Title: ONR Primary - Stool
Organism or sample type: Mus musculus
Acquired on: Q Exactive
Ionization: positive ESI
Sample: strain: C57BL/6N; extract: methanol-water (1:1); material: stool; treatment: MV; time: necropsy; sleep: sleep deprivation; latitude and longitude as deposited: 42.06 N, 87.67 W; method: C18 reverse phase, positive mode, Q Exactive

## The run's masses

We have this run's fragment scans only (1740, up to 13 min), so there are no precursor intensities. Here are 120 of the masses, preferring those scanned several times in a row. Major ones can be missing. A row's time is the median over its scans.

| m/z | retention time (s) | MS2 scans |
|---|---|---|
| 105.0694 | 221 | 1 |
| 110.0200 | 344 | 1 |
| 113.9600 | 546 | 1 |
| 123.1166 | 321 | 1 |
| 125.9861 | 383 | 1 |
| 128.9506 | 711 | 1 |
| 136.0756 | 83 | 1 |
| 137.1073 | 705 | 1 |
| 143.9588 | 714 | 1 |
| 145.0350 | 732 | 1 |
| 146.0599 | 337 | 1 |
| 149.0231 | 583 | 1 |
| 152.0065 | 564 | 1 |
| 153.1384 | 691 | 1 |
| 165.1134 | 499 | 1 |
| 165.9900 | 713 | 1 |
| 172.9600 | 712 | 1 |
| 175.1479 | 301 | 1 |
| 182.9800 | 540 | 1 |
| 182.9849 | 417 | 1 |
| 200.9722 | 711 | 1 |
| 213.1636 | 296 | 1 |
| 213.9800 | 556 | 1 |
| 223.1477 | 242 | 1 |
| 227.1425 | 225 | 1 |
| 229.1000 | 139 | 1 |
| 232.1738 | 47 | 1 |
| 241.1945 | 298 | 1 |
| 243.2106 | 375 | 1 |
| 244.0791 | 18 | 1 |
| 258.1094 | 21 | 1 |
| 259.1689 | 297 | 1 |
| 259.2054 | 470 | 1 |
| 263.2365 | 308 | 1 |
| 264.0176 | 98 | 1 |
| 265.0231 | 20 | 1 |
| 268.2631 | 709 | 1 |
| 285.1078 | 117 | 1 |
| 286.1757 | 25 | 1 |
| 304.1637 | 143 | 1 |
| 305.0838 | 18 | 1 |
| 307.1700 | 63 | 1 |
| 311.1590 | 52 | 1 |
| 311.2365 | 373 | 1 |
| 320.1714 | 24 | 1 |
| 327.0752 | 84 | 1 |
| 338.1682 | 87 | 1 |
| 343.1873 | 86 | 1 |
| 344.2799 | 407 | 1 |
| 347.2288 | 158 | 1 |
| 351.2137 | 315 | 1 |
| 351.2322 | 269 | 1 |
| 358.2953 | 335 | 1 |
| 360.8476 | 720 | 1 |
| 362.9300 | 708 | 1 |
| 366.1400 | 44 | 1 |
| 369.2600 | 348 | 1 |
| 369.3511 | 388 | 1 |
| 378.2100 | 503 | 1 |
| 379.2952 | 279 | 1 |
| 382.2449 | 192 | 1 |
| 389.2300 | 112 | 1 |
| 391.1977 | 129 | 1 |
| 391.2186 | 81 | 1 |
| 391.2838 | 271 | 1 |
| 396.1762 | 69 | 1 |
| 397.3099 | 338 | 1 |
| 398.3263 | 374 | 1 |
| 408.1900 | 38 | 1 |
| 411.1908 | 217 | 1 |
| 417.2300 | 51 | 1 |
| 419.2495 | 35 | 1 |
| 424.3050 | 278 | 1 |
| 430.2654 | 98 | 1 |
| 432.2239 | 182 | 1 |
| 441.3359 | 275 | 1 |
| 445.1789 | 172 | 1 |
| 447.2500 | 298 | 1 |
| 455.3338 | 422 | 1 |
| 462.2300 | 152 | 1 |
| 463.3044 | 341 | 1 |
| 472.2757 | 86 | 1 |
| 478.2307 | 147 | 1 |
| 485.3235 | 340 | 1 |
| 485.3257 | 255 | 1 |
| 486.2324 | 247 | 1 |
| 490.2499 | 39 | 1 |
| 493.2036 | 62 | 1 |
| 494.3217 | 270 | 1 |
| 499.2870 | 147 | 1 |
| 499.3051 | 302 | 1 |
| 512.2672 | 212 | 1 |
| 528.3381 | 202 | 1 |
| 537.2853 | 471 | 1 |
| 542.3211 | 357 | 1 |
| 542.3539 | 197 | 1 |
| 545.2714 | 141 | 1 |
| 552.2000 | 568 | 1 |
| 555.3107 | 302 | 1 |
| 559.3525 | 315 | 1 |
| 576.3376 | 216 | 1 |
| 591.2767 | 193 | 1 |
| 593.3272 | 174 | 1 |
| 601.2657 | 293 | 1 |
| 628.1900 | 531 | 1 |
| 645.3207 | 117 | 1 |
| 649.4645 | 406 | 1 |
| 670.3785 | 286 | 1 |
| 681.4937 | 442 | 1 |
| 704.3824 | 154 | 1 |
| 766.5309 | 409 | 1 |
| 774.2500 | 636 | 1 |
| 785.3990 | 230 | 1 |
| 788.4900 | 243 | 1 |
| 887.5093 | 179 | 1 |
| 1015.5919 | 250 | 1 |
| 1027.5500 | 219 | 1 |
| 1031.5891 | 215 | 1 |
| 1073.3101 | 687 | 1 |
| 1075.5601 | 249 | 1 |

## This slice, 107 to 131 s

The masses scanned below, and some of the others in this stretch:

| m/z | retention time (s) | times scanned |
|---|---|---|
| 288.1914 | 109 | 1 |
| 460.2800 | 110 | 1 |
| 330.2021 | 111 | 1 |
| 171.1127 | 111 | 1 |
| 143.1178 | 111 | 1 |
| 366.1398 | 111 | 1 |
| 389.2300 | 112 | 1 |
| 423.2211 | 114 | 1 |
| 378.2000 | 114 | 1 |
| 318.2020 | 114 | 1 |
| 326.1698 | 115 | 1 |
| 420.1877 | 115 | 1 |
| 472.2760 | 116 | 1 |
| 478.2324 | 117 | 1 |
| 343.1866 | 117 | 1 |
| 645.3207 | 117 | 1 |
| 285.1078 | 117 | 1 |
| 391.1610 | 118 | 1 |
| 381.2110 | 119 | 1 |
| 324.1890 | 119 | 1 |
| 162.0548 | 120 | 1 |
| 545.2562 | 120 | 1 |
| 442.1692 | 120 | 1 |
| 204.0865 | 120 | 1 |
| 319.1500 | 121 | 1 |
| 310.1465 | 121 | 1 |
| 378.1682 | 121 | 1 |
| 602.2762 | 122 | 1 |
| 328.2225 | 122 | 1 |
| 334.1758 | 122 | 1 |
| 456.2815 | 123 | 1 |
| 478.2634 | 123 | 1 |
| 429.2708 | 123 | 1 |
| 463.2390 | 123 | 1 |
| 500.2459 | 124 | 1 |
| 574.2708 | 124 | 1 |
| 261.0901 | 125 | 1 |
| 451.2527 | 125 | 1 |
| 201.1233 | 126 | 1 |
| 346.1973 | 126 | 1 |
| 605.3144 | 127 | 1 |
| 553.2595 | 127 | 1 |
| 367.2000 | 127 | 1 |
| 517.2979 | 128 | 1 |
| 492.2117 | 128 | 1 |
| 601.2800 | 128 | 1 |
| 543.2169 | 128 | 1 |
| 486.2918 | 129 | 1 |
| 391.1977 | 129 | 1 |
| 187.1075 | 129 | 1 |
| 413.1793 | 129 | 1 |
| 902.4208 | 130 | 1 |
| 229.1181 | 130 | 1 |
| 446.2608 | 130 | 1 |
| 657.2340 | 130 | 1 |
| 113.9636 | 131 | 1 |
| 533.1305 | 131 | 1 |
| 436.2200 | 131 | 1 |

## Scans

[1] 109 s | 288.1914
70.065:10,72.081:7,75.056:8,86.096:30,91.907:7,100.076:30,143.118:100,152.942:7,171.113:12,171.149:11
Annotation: Ion C13H26N3O4+, likely [M+H]+ of C13H25N3O4; structure open.
Annotated peaks:
70.065 = C4H8N+
72.081 = C4H10N+
75.056 = C2H7N2O+
86.096 = C5H12N+
100.076 = C5H10NO+
143.118 = C7H15N2O+
171.113 = C8H15N2O2+
171.149 = C9H19N2O+
Possible structures for C13H25N3O4 [M+H]+ (probability):
0.23 Gly-Ile-Val, CCC(C)C(NC(=O)CN)C(=O)NC(C(=O)O)C(C)C
0.07 Gly-Leu-Val, CC(C)CC(NC(=O)CN)C(=O)NC(C(=O)O)C(C)C
0.70 something else

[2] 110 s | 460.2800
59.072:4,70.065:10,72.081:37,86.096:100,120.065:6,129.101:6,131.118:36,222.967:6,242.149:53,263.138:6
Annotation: Tentative composition C21H44NNaO6P+. This spectrum alone may not be enough to confirm it.
Annotated peaks:
70.065 = C4H8N+
72.081 = C4H10N+
86.096 = C5H12N+
120.065 = C4H10NO3+
263.138 = C10H25NaO4P+

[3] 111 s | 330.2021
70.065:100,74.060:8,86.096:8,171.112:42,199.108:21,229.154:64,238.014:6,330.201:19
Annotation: Ion C15H28N3O5+, likely [M+H]+ of C15H27N3O5; structure open. Class: Carboxylic acids and derivatives.
Annotated peaks:
70.065 = C4H8N+
74.060 = C3H8NO+
86.096 = C5H12N+
171.112 = C8H15N2O2+
199.108 = C9H15N2O3+
229.154 = C11H21N2O3+
330.201 = C15H28N3O5+ (precursor)
Possible structures for C15H27N3O5 [M+H]+ (probability):
0.27 Thr-Pro-Ile, CCC(C)C(NC(=O)C1CCCN1C(=O)C(N)C(C)O)C(=O)O
0.15 Thr-Pro-Leu, CC(C)CC(NC(=O)C1CCCN1C(=O)C(N)C(C)O)C(=O)O
0.58 something else

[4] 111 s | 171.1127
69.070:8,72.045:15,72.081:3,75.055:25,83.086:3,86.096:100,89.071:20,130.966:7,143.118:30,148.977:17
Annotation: Ion formula C8H15N2O2+; adduct and structure open.
Annotated peaks:
69.070 = C5H9+
72.045 = C3H6NO+ (loss of C5H9NO)
75.055 = C2H7N2O+ (loss of C6H8O)
86.096 = C5H12N+ (loss of C3H3NO2)
89.071 = C3H9N2O+ (loss of C5H6O)
143.118 = C7H15N2O+ (loss of CO)

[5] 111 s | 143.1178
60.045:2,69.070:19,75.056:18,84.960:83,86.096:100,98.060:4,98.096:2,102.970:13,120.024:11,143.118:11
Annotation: Tentative composition C7H15N2O+. May be an in-source fragment.
Annotated peaks:
69.070 = C5H9+ (loss of C2H6N2O)
75.056 = C2H7N2O+ (loss of C5H8)
86.096 = C5H12N+ (loss of C2H3NO)
143.118 = C7H15N2O+ (precursor)

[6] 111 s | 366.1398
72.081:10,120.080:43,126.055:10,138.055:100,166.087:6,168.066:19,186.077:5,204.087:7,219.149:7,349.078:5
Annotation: [M+H-H2O]+ of C14H25NO11: Gal.beta.1-4GlcNAc, CC(=O)NC1C(O)OC(CO)C(OC2OC(CO)C(O)C(O)C2O)C1O, or an isomer much like it.
Annotated peaks:
72.081 = C4H10N+
120.080 = C8H10N+
126.055 = C6H8NO2+
138.055 = C7H8NO2+
166.087 = C9H12NO2+
168.066 = C8H10NO3+
186.077 = C8H12NO4+
204.087 = C8H14NO5+
Possible structures for C14H25NO11 [M+H-H2O]+ (probability):
0.31 Gal.beta.1-4GlcNAc, CC(=O)NC1C(O)OC(CO)C(OC2OC(CO)C(O)C(O)C2O)C1O
0.06 Glycan Lacto-N-biose, CC(=O)NC1C(O)OC(CO)C(O)C1OC1OC(CO)C(O)C(O)C1O
0.63 something else

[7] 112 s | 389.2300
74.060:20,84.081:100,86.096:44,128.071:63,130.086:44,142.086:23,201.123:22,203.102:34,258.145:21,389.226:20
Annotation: Ion C18H33N2O7+, likely [M+H]+ of C18H32N2O7; structure open.
Annotated peaks:
74.060 = C3H8NO+
84.081 = C5H10N+
86.096 = C5H12N+
128.071 = C6H10NO2+
130.086 = C6H12NO2+
142.086 = C7H12NO2+
201.123 = C9H17N2O3+
203.102 = C8H15N2O4+
389.226 = C18H33N2O7+ (precursor)

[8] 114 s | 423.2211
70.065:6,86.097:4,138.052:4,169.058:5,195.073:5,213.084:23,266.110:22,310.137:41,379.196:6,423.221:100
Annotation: Ion C18H32N4NaO6+, likely [M+Na]+ of C18H32N4O6; structure open.
Annotated peaks:
70.065 = C4H8N+
86.097 = C5H12N+
138.052 = C5H9NNaO2+
169.058 = C5H10N2NaO3+
213.084 = C7H14N2NaO4+
266.110 = C10H17N3NaO4+
310.137 = C12H21N3NaO5+
423.221 = C18H32N4NaO6+ (precursor)

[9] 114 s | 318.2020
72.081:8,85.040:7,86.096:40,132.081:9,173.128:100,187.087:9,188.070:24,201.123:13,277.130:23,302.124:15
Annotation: Ion C14H28N3O5+, likely [M+H]+ of C14H27N3O5; structure open. Class: Carboxylic acids and derivatives.
Annotated peaks:
72.081 = C4H10N+
85.040 = C3H5N2O+
86.096 = C5H12N+
132.081 = C9H10N+
173.128 = C8H17N2O2+
187.087 = C11H11N2O+
201.123 = C9H17N2O3+
Possible structures for C14H27N3O5 [M+H]+ (probability):
0.06 Ser-Leu-Val, CC(C)CC(NC(=O)C(N)CO)C(=O)NC(C(=O)O)C(C)C
0.04 Ser-Ile-Val, CCC(C)C(NC(=O)C(N)CO)C(=O)NC(C(=O)O)C(C)C
0.03 Leu-Ser-Val, CC(C)CC(N)C(=O)NC(CO)C(=O)NC(C(=O)O)C(C)C
0.87 something else

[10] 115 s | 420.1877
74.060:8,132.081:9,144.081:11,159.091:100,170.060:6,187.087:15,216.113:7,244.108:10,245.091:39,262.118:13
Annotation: Ion C19H26N5O6+, likely [M+H]+ of C19H25N5O6; structure open.
Annotated peaks:
74.060 = C3H8NO+
132.081 = C9H10N+
144.081 = C10H10N+
159.091 = C10H11N2+
170.060 = C11H8NO+
187.087 = C11H11N2O+
216.113 = C12H14N3O+
244.108 = C13H14N3O2+
245.091 = C13H13N2O3+
262.118 = C13H16N3O3+
Possible structures for C19H25N5O6 [M+H]+ (probability):
0.08 CC(O)C(N)C(=O)NCC(=O)NC(Cc1c[nH]c2ccccc12)C(=O)NCC(=O)O (in silico)
0.03 CC(O)C(NC(=O)CN)C(=O)NC(Cc1c[nH]c2ccccc12)C(=O)NCC(=O)O (in silico)
0.89 something else

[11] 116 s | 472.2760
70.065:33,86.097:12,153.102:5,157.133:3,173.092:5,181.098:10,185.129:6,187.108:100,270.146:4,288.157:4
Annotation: Ion C21H38N5O7+, likely [M+H]+ of C21H37N5O7; structure open. Class: Polypeptides.
Annotated peaks:
70.065 = C4H8N+
86.097 = C5H12N+
153.102 = C8H13N2O+
173.092 = C7H13N2O3+
181.098 = C9H13N2O2+
185.129 = C9H17N2O2+
187.108 = C8H15N2O3+

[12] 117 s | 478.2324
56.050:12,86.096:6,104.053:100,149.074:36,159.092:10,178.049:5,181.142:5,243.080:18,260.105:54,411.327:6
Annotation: Ion C19H36N5O7S+, likely [M+H]+ of C19H35N5O7S; structure open.
Annotated peaks:
56.050 = C3H6N+
86.096 = C5H12N+
104.053 = C4H10NS+
149.074 = C5H13N2OS+
159.092 = C10H11N2+
178.049 = C9H8NO3+

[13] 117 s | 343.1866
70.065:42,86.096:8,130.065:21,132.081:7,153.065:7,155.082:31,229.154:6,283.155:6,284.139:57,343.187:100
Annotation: [M+H]+ of C17H22N6O2; a weak lead is NC(N)=NCCCC1NC(=O)C(Cc2c[nH]c3ccccc23)NC1=O or something close to it.
Annotated peaks:
70.065 = C4H8N+
86.096 = C5H12N+
130.065 = C9H8N+
132.081 = C9H10N+
153.065 = C7H9N2O2+
155.082 = C7H11N2O2+
283.155 = C16H19N4O+ (loss of CH4N2O)
284.139 = C16H18N3O2+ (loss of CH5N3)
343.187 = C17H23N6O2+ (precursor)
Possible structures for C17H22N6O2 [M+H]+ (probability):
0.33 NC(N)=NCCCC1NC(=O)C(Cc2c[nH]c3ccccc23)NC1=O
0.67 something else

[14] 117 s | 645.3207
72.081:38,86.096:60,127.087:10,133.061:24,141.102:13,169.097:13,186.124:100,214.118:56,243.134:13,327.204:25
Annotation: By mass alone: 169.097 C8H13N2O2+, 141.102 C7H13N2O+, 127.087 C6H11N2O+, 86.096 C5H12N+, 72.081 C4H10N+. Formula: undetermined. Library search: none.

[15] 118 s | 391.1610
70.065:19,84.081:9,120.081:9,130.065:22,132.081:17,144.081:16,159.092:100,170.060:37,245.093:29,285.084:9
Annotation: Ion C18H23N4O6+, likely [M+H]+ of C18H22N4O6; structure open.
Annotated peaks:
70.065 = C4H8N+
84.081 = C5H10N+
120.081 = C8H10N+
130.065 = C9H8N+
132.081 = C9H10N+
144.081 = C10H10N+
159.092 = C10H11N2+
170.060 = C11H8NO+

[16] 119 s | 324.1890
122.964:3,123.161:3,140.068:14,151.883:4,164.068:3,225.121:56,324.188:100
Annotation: Ion C14H27N3NaO4+, likely [M+Na]+ of C14H27N3O4; structure open.
Annotated peaks:
140.068 = C5H11NNaO2+
164.068 = C7H11NNaO2+
225.121 = C9H18N2NaO3+ (loss of C5H9NO)
324.188 = C14H27N3NaO4+ (precursor)
Possible structures for C14H27N3O4 [M+Na]+ (probability):
0.08 Leu-Ala-Val, CC(C)CC(N)C(=O)NC(C)C(=O)NC(C(=O)O)C(C)C
0.07 Ile-Ala-Val, CCC(C)C(N)C(=O)NC(C)C(=O)NC(C(=O)O)C(C)C
0.06 Ala-Leu-Val, CC(C)CC(NC(=O)C(C)N)C(=O)NC(C(=O)O)C(C)C
0.05 Ala-Ile-Val, CCC(C)C(NC(=O)C(C)N)C(=O)NC(C(=O)O)C(C)C
0.74 something else

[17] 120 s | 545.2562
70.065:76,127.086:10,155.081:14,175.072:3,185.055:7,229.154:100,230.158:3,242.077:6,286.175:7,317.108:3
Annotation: Tentative composition C22H37N6O10+.
Annotated peaks:
70.065 = C4H8N+
127.086 = C6H11N2O+
155.081 = C7H11N2O2+
185.055 = C7H9N2O4+
229.154 = C11H21N2O3+
242.077 = C9H12N3O5+
286.175 = C13H24N3O4+

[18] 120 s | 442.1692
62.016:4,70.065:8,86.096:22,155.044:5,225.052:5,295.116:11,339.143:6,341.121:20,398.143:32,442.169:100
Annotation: Tentative composition C19H25N5NaO6+.
Annotated peaks:
70.065 = C4H8N+
86.096 = C5H12N+
225.052 = C12H10NaO3+
339.143 = C16H20N4NaO3+
341.121 = C15H18N4NaO4+
398.143 = C17H21N5NaO5+ (loss of C2H4O)
442.169 = C19H25N5NaO6+ (precursor)

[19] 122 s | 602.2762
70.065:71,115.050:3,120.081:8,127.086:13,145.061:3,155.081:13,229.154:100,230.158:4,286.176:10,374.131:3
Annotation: Ion C24H40N7O11+, likely [M+H]+ of C24H39N7O11; structure open.
Annotated peaks:
70.065 = C4H8N+
120.081 = C8H10N+
127.086 = C6H11N2O+
155.081 = C7H11N2O2+
229.154 = C11H21N2O3+
286.176 = C13H24N3O4+

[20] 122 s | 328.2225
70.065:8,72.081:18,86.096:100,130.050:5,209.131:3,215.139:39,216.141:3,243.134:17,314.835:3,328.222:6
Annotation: Ion formula C16H30N3O4+; adduct and structure open.
Annotated peaks:
70.065 = C4H8N+
72.081 = C4H10N+
86.096 = C5H12N+
130.050 = C5H8NO3+
215.139 = C10H19N2O3+
243.134 = C11H19N2O4+ (loss of C5H11N)
328.222 = C16H30N3O4+ (precursor)

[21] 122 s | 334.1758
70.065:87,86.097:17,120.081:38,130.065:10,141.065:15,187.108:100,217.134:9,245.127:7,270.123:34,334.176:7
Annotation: Likely Phe-Pro-Ala, CC(NC(=O)C1CCCN1C(=O)C(N)Cc1ccccc1)C(=O)O or a close isomer (C17H23N3O4, [M+H]+). Class: Polypeptides.
Annotated peaks:
70.065 = C4H8N+
86.097 = C5H12N+
120.081 = C8H10N+
130.065 = C9H8N+
141.065 = C6H9N2O2+
187.108 = C8H15N2O3+
217.134 = C13H17N2O+
270.123 = C15H16N3O2+
334.176 = C17H24N3O4+ (precursor)

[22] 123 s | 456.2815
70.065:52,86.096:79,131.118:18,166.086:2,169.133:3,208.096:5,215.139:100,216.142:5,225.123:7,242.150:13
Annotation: Ion formula C21H38N5O6+; adduct and structure open.
Annotated peaks:
70.065 = C4H8N+
86.096 = C5H12N+
131.118 = C6H15N2O+
208.096 = C11H14NO3+
215.139 = C10H19N2O3+
225.123 = C11H17N2O3+
242.150 = C11H20N3O3+

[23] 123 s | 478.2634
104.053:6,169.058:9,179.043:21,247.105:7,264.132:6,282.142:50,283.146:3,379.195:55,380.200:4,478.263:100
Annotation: Ion C21H37N5NaO6+, likely [M+Na]+ of C21H37N5O6; structure open.
Annotated peaks:
169.058 = C5H10N2NaO3+
179.043 = C6H8N2NaO3+
247.105 = C11H16N2NaO3+
264.132 = C11H19N3NaO3+
282.142 = C11H21N3NaO4+
379.195 = C16H28N4NaO5+ (loss of C5H9NO)
478.263 = C21H37N5NaO6+ (precursor)

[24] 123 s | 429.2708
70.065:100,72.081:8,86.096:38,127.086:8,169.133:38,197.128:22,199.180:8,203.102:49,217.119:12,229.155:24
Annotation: Ion C20H37N4O6+, likely [M+H]+ of C20H36N4O6; structure open.
Annotated peaks:
70.065 = C4H8N+
72.081 = C4H10N+
86.096 = C5H12N+
127.086 = C6H11N2O+
169.133 = C9H17N2O+
197.128 = C10H17N2O2+
199.180 = C11H23N2O+
203.102 = C8H15N2O4+
217.119 = C9H17N2O4+
229.155 = C11H21N2O3+

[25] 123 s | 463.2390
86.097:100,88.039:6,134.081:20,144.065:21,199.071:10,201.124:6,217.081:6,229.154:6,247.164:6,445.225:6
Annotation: By mass alone: 144.065 C6H10NO3+, 134.081 C5H12NO3+, 88.039 C3H6NO2+, 86.097 C5H12N+. Ranked ion formulas (unconfirmed): C19H35N4O9+, score 0.49. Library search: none.

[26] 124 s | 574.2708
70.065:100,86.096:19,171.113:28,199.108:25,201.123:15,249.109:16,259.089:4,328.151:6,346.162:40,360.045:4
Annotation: Ion C24H40N5O11+, likely [M+H]+ of C24H39N5O11; structure open.
Annotated peaks:
70.065 = C4H8N+
86.096 = C5H12N+
171.113 = C8H15N2O2+
199.108 = C9H15N2O3+
201.123 = C9H17N2O3+
249.109 = C9H17N2O6+
328.151 = C14H22N3O6+
346.162 = C14H24N3O7+
Possible structures for C24H39N5O11 [M+H]+ (probability):
0.07 CCC(C)C(NC(=O)C(N)CC(=O)O)C(=O)N1CCCC1C(=O)NC(C(=O)NC(CCC(=O)O)C(=O)O)C(C)O (in silico)
0.03 CC(C)C(NC(=O)C(N)CCC(=O)O)C(=O)N1CCCC1C(=O)NC(C(=O)NC(CCC(=O)O)C(=O)O)C(C)O (in silico)
0.03 CC(C)CC(N)C(=O)NC(CC(=O)O)C(=O)N1CCCC1C(=O)NC(C(=O)NC(CCC(=O)O)C(=O)O)C(C)O (in silico)
0.87 something else

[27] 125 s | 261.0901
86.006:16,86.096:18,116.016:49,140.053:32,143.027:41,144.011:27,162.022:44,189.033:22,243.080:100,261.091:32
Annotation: Ion C10H17N2O4S+, likely [M+H]+ of C10H16N2O4S; structure open. Class: Carboxylic acids and derivatives.
Annotated peaks:
86.006 = C3H4NS+
86.096 = C5H12N+
116.016 = C4H6NOS+
140.053 = C7H10NS+
143.027 = C5H7N2OS+
144.011 = C5H6NO2S+
162.022 = C5H8NO3S+ (loss of C5H9NO)
189.033 = C6H9N2O3S+ (loss of C4H8O)
243.080 = C10H15N2O3S+ (loss of H2O)
261.091 = C10H17N2O4S+ (precursor)

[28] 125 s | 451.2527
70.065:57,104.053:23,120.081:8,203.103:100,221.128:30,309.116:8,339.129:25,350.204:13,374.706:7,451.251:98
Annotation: Comes out with scan 24, and together they fit one molecule, C20H36N4O6, as [M+H]+ there and [M+Na]+ here. So this ion is probably C20H36N4NaO6+.
Annotated peaks:
70.065 = C4H8N+
120.081 = C8H10N+
203.103 = C8H15N2O4+
221.128 = C12H17N2O2+
309.116 = C11H18N4NaO5+
350.204 = C16H29N3NaO4+
451.251 = C20H36N4NaO6+ (precursor)

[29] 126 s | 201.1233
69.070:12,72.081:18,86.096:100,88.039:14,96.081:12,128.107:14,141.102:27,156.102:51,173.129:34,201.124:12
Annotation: Ion formula C9H17N2O3+; adduct and structure open.
Annotated peaks:
69.070 = C5H9+
72.081 = C4H10N+
86.096 = C5H12N+
88.039 = C3H6NO2+
96.081 = C6H10N+
128.107 = C7H14NO+ (loss of C2H3NO2)
141.102 = C7H13N2O+ (loss of C2H4O2)
156.102 = C8H14NO2+ (loss of CH3NO)
173.129 = C8H17N2O2+ (loss of CO)
201.124 = C9H17N2O3+ (precursor)

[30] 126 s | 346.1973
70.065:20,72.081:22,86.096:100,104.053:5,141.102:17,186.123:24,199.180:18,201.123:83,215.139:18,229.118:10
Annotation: [M+H]+ of C15H27N3O6; a weak lead is Asp-Leu-Val, CC(C)CC(NC(=O)C(N)CC(=O)O)C(=O)NC(C(=O)O)C(C)C or something close to it.
Annotated peaks:
70.065 = C4H8N+
72.081 = C4H10N+
86.096 = C5H12N+
141.102 = C7H13N2O+
186.123 = C8H16N3O2+
199.180 = C11H23N2O+
201.123 = C9H17N2O3+
215.139 = C10H19N2O3+
229.118 = C10H17N2O4+
Possible structures for C15H27N3O6 [M+H]+ (probability):
0.08 Asp-Leu-Val, CC(C)CC(NC(=O)C(N)CC(=O)O)C(=O)NC(C(=O)O)C(C)C
0.07 Asp-Ile-Val, CCC(C)C(NC(=O)C(N)CC(=O)O)C(=O)NC(C(=O)O)C(C)C
0.85 something else

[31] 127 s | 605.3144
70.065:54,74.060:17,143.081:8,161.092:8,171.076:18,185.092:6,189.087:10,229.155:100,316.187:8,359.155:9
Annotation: Ion C25H45N6O11+, likely [M+H]+ of C25H44N6O11; structure open.
Annotated peaks:
70.065 = C4H8N+
74.060 = C3H8NO+
143.081 = C6H11N2O2+
161.092 = C6H13N2O3+
171.076 = C7H11N2O3+
185.092 = C8H13N2O3+
189.087 = C7H13N2O4+
229.155 = C11H21N2O3+
316.187 = C14H26N3O5+

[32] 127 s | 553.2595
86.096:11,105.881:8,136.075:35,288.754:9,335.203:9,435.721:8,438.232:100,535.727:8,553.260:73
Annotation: By mass alone: 136.075 C8H10NO+, 86.096 C5H12N+. Formula: undetermined. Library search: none.

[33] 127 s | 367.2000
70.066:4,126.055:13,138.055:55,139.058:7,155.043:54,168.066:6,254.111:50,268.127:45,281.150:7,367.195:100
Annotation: By mass alone: 168.066 C8H10NO3+, 138.055 C7H8NO2+, 126.055 C6H8NO2+, 70.066 C4H8N+. Formula: undetermined. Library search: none.

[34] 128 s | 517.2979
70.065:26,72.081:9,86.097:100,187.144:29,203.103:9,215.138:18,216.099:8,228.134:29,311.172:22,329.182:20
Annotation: By mass alone: 86.097 C5H12N+, 72.081 C4H10N+, 70.065 C4H8N+. Formula: undetermined. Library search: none.

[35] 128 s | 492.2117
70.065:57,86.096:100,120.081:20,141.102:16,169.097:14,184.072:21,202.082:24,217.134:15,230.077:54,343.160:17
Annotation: Ion C19H34N5O8S+, likely [M+H]+ of C19H33N5O8S; structure open.
Annotated peaks:
70.065 = C4H8N+
86.096 = C5H12N+
120.081 = C8H10N+
141.102 = C7H13N2O+
169.097 = C8H13N2O2+
184.072 = C7H10N3O3+
202.082 = C7H12N3O4+
217.134 = C13H17N2O+
230.077 = C8H12N3O5+
343.160 = C14H23N4O6+
Possible structures for C19H33N5O8S [M+H]+ (probability):
0.08 CCC(C)C(NC(=O)C(CC(=O)O)NC(=O)C(N)CC(N)=O)C(=O)NC(CCSC)C(=O)O (in silico)
0.03 CCC(C)C(NC(=O)C(CC(N)=O)NC(=O)C(N)CC(=O)O)C(=O)NC(CCSC)C(=O)O (in silico)
0.89 something else

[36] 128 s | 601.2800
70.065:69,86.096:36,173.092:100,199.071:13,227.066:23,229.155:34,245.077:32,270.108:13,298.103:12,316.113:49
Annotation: By mass alone: 173.092 C7H13N2O3+, 86.096 C5H12N+, 70.065 C4H8N+. Formula: undetermined. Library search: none.

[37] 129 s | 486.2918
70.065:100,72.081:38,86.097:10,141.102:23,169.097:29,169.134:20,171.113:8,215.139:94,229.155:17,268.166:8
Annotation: Ion C22H40N5O7+, likely [M+H]+ of C22H39N5O7; structure open.
Annotated peaks:
70.065 = C4H8N+
72.081 = C4H10N+
86.097 = C5H12N+
141.102 = C7H13N2O+
169.097 = C8H13N2O2+
169.134 = C9H17N2O+
171.113 = C8H15N2O2+
215.139 = C10H19N2O3+
229.155 = C11H21N2O3+
268.166 = C13H22N3O3+

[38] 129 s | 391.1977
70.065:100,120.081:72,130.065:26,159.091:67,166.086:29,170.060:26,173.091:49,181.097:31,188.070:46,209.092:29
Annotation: By mass alone: 173.091 C7H13N2O3+, 159.091 C10H11N2+, 130.065 C9H8N+, 120.081 C8H10N+, 70.065 C4H8N+. Ranked ion formulas (unconfirmed): C19H27N4O5+, score 0.33. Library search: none.

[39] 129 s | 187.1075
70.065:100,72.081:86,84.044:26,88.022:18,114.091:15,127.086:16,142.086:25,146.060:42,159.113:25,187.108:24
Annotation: Ion formula C8H15N2O3+; adduct and structure open.
Annotated peaks:
70.065 = C4H8N+
72.081 = C4H10N+
84.044 = C4H6NO+
114.091 = C6H12NO+ (loss of C2H3NO2)
127.086 = C6H11N2O+ (loss of C2H4O2)
142.086 = C7H12NO2+ (loss of CH3NO)
159.113 = C7H15N2O2+ (loss of CO)
187.108 = C8H15N2O3+ (precursor)
Possible structures for C8H14N2O3 [M+H]+ (probability):
0.26 3-(hydroxymethyl)-6-propan-2-ylpiperazine-2,5-dione, CC(C)C1NC(=O)C(CO)NC1=O
0.74 something else

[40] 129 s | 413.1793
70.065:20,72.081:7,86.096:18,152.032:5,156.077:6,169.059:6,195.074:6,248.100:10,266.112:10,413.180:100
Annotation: By mass alone: 156.077 C6H10N3O2+, 86.096 C5H12N+, 72.081 C4H10N+, 70.065 C4H8N+. Formula: undetermined. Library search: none.

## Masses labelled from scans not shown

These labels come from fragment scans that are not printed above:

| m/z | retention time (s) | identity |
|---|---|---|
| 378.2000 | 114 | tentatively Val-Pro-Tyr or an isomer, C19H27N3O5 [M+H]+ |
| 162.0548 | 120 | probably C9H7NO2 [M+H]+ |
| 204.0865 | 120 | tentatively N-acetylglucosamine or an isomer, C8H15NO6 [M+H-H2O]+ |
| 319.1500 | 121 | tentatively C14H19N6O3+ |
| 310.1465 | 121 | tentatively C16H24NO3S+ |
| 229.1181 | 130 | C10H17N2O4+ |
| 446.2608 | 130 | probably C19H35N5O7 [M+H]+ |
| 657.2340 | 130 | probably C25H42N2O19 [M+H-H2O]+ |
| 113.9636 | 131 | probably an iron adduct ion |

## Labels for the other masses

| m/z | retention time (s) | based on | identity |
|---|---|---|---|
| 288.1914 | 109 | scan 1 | probably C13H25N3O4 [M+H]+ |
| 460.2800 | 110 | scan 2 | tentatively C21H44NNaO6P+ |
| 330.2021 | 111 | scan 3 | probably C15H27N3O5 [M+H]+ |
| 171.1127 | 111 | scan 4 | C8H15N2O2+ |
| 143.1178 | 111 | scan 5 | tentatively C7H15N2O+ |
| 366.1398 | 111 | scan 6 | Gal.beta.1-4GlcNAc or an isomer, C14H25NO11 [M+H-H2O]+ |
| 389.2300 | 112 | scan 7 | probably C18H32N2O7 [M+H]+ |
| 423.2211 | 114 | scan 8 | probably C18H32N4O6 [M+Na]+ |
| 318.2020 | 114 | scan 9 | probably C14H27N3O5 [M+H]+ |
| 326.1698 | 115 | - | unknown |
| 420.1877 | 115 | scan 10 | probably C19H25N5O6 [M+H]+ |
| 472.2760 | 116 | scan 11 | probably C21H37N5O7 [M+H]+ |
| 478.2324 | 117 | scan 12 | probably C19H35N5O7S [M+H]+ |
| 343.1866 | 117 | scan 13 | tentatively NC(N)=NCCCC1NC(=O)C(Cc2c[nH]c3ccccc23)NC1=O or an isomer, C17H22N6O2 [M+H]+ |
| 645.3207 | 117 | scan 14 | unknown |
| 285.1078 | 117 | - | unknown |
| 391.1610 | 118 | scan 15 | probably C18H22N4O6 [M+H]+ |
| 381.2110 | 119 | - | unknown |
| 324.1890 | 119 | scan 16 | probably C14H27N3O4 [M+Na]+ |
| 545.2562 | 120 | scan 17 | tentatively C22H37N6O10+ |
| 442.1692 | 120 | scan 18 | tentatively C19H25N5NaO6+ |
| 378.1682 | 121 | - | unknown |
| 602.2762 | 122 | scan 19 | probably C24H39N7O11 [M+H]+ |
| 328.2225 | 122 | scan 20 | C16H30N3O4+ |
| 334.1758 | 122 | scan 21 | likely Phe-Pro-Ala or an isomer, C17H23N3O4 [M+H]+ |
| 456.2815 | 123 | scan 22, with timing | probably [M+H]+ of the molecule that gives 478.2634 (C21H37N5O6) |
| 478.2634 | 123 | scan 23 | probably C21H37N5O6 [M+Na]+ |
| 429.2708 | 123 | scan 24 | probably C20H36N4O6 [M+H]+ |
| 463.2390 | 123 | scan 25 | unknown |
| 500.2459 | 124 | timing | probably [M+2Na-H]+ of the molecule that gives 478.2634 (C21H37N5O6) |
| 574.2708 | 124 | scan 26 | probably C24H39N5O11 [M+H]+ |
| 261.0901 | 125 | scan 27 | probably C10H16N2O4S [M+H]+ |
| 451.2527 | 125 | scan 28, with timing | probably [M+Na]+ of the molecule that gives 429.2708 (C20H36N4O6) |
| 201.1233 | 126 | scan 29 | C9H17N2O3+ |
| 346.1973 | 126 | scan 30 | tentatively Asp-Leu-Val or an isomer, C15H27N3O6 [M+H]+ |
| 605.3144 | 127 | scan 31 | probably C25H44N6O11 [M+H]+ |
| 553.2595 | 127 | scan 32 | unknown |
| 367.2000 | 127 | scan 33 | unknown |
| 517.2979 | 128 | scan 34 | unknown |
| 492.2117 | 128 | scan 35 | probably C19H33N5O8S [M+H]+ |
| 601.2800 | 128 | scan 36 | unknown |
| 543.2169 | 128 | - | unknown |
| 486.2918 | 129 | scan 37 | probably C22H39N5O7 [M+H]+ |
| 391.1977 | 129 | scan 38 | unknown |
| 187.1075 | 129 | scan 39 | C8H15N2O3+ |
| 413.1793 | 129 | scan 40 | unknown |
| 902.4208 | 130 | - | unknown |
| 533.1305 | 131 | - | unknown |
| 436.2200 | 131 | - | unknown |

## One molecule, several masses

- At 123 s, 3 masses probably come from one molecule, C21H37N5O6: 478.2634 [M+Na]+, 456.2815 [M+H]+ and 500.2459 [M+2Na-H]+.
- At 123 s, 2 masses probably come from one molecule, C20H36N4O6: 429.2708 [M+H]+ and 451.2527 [M+Na]+.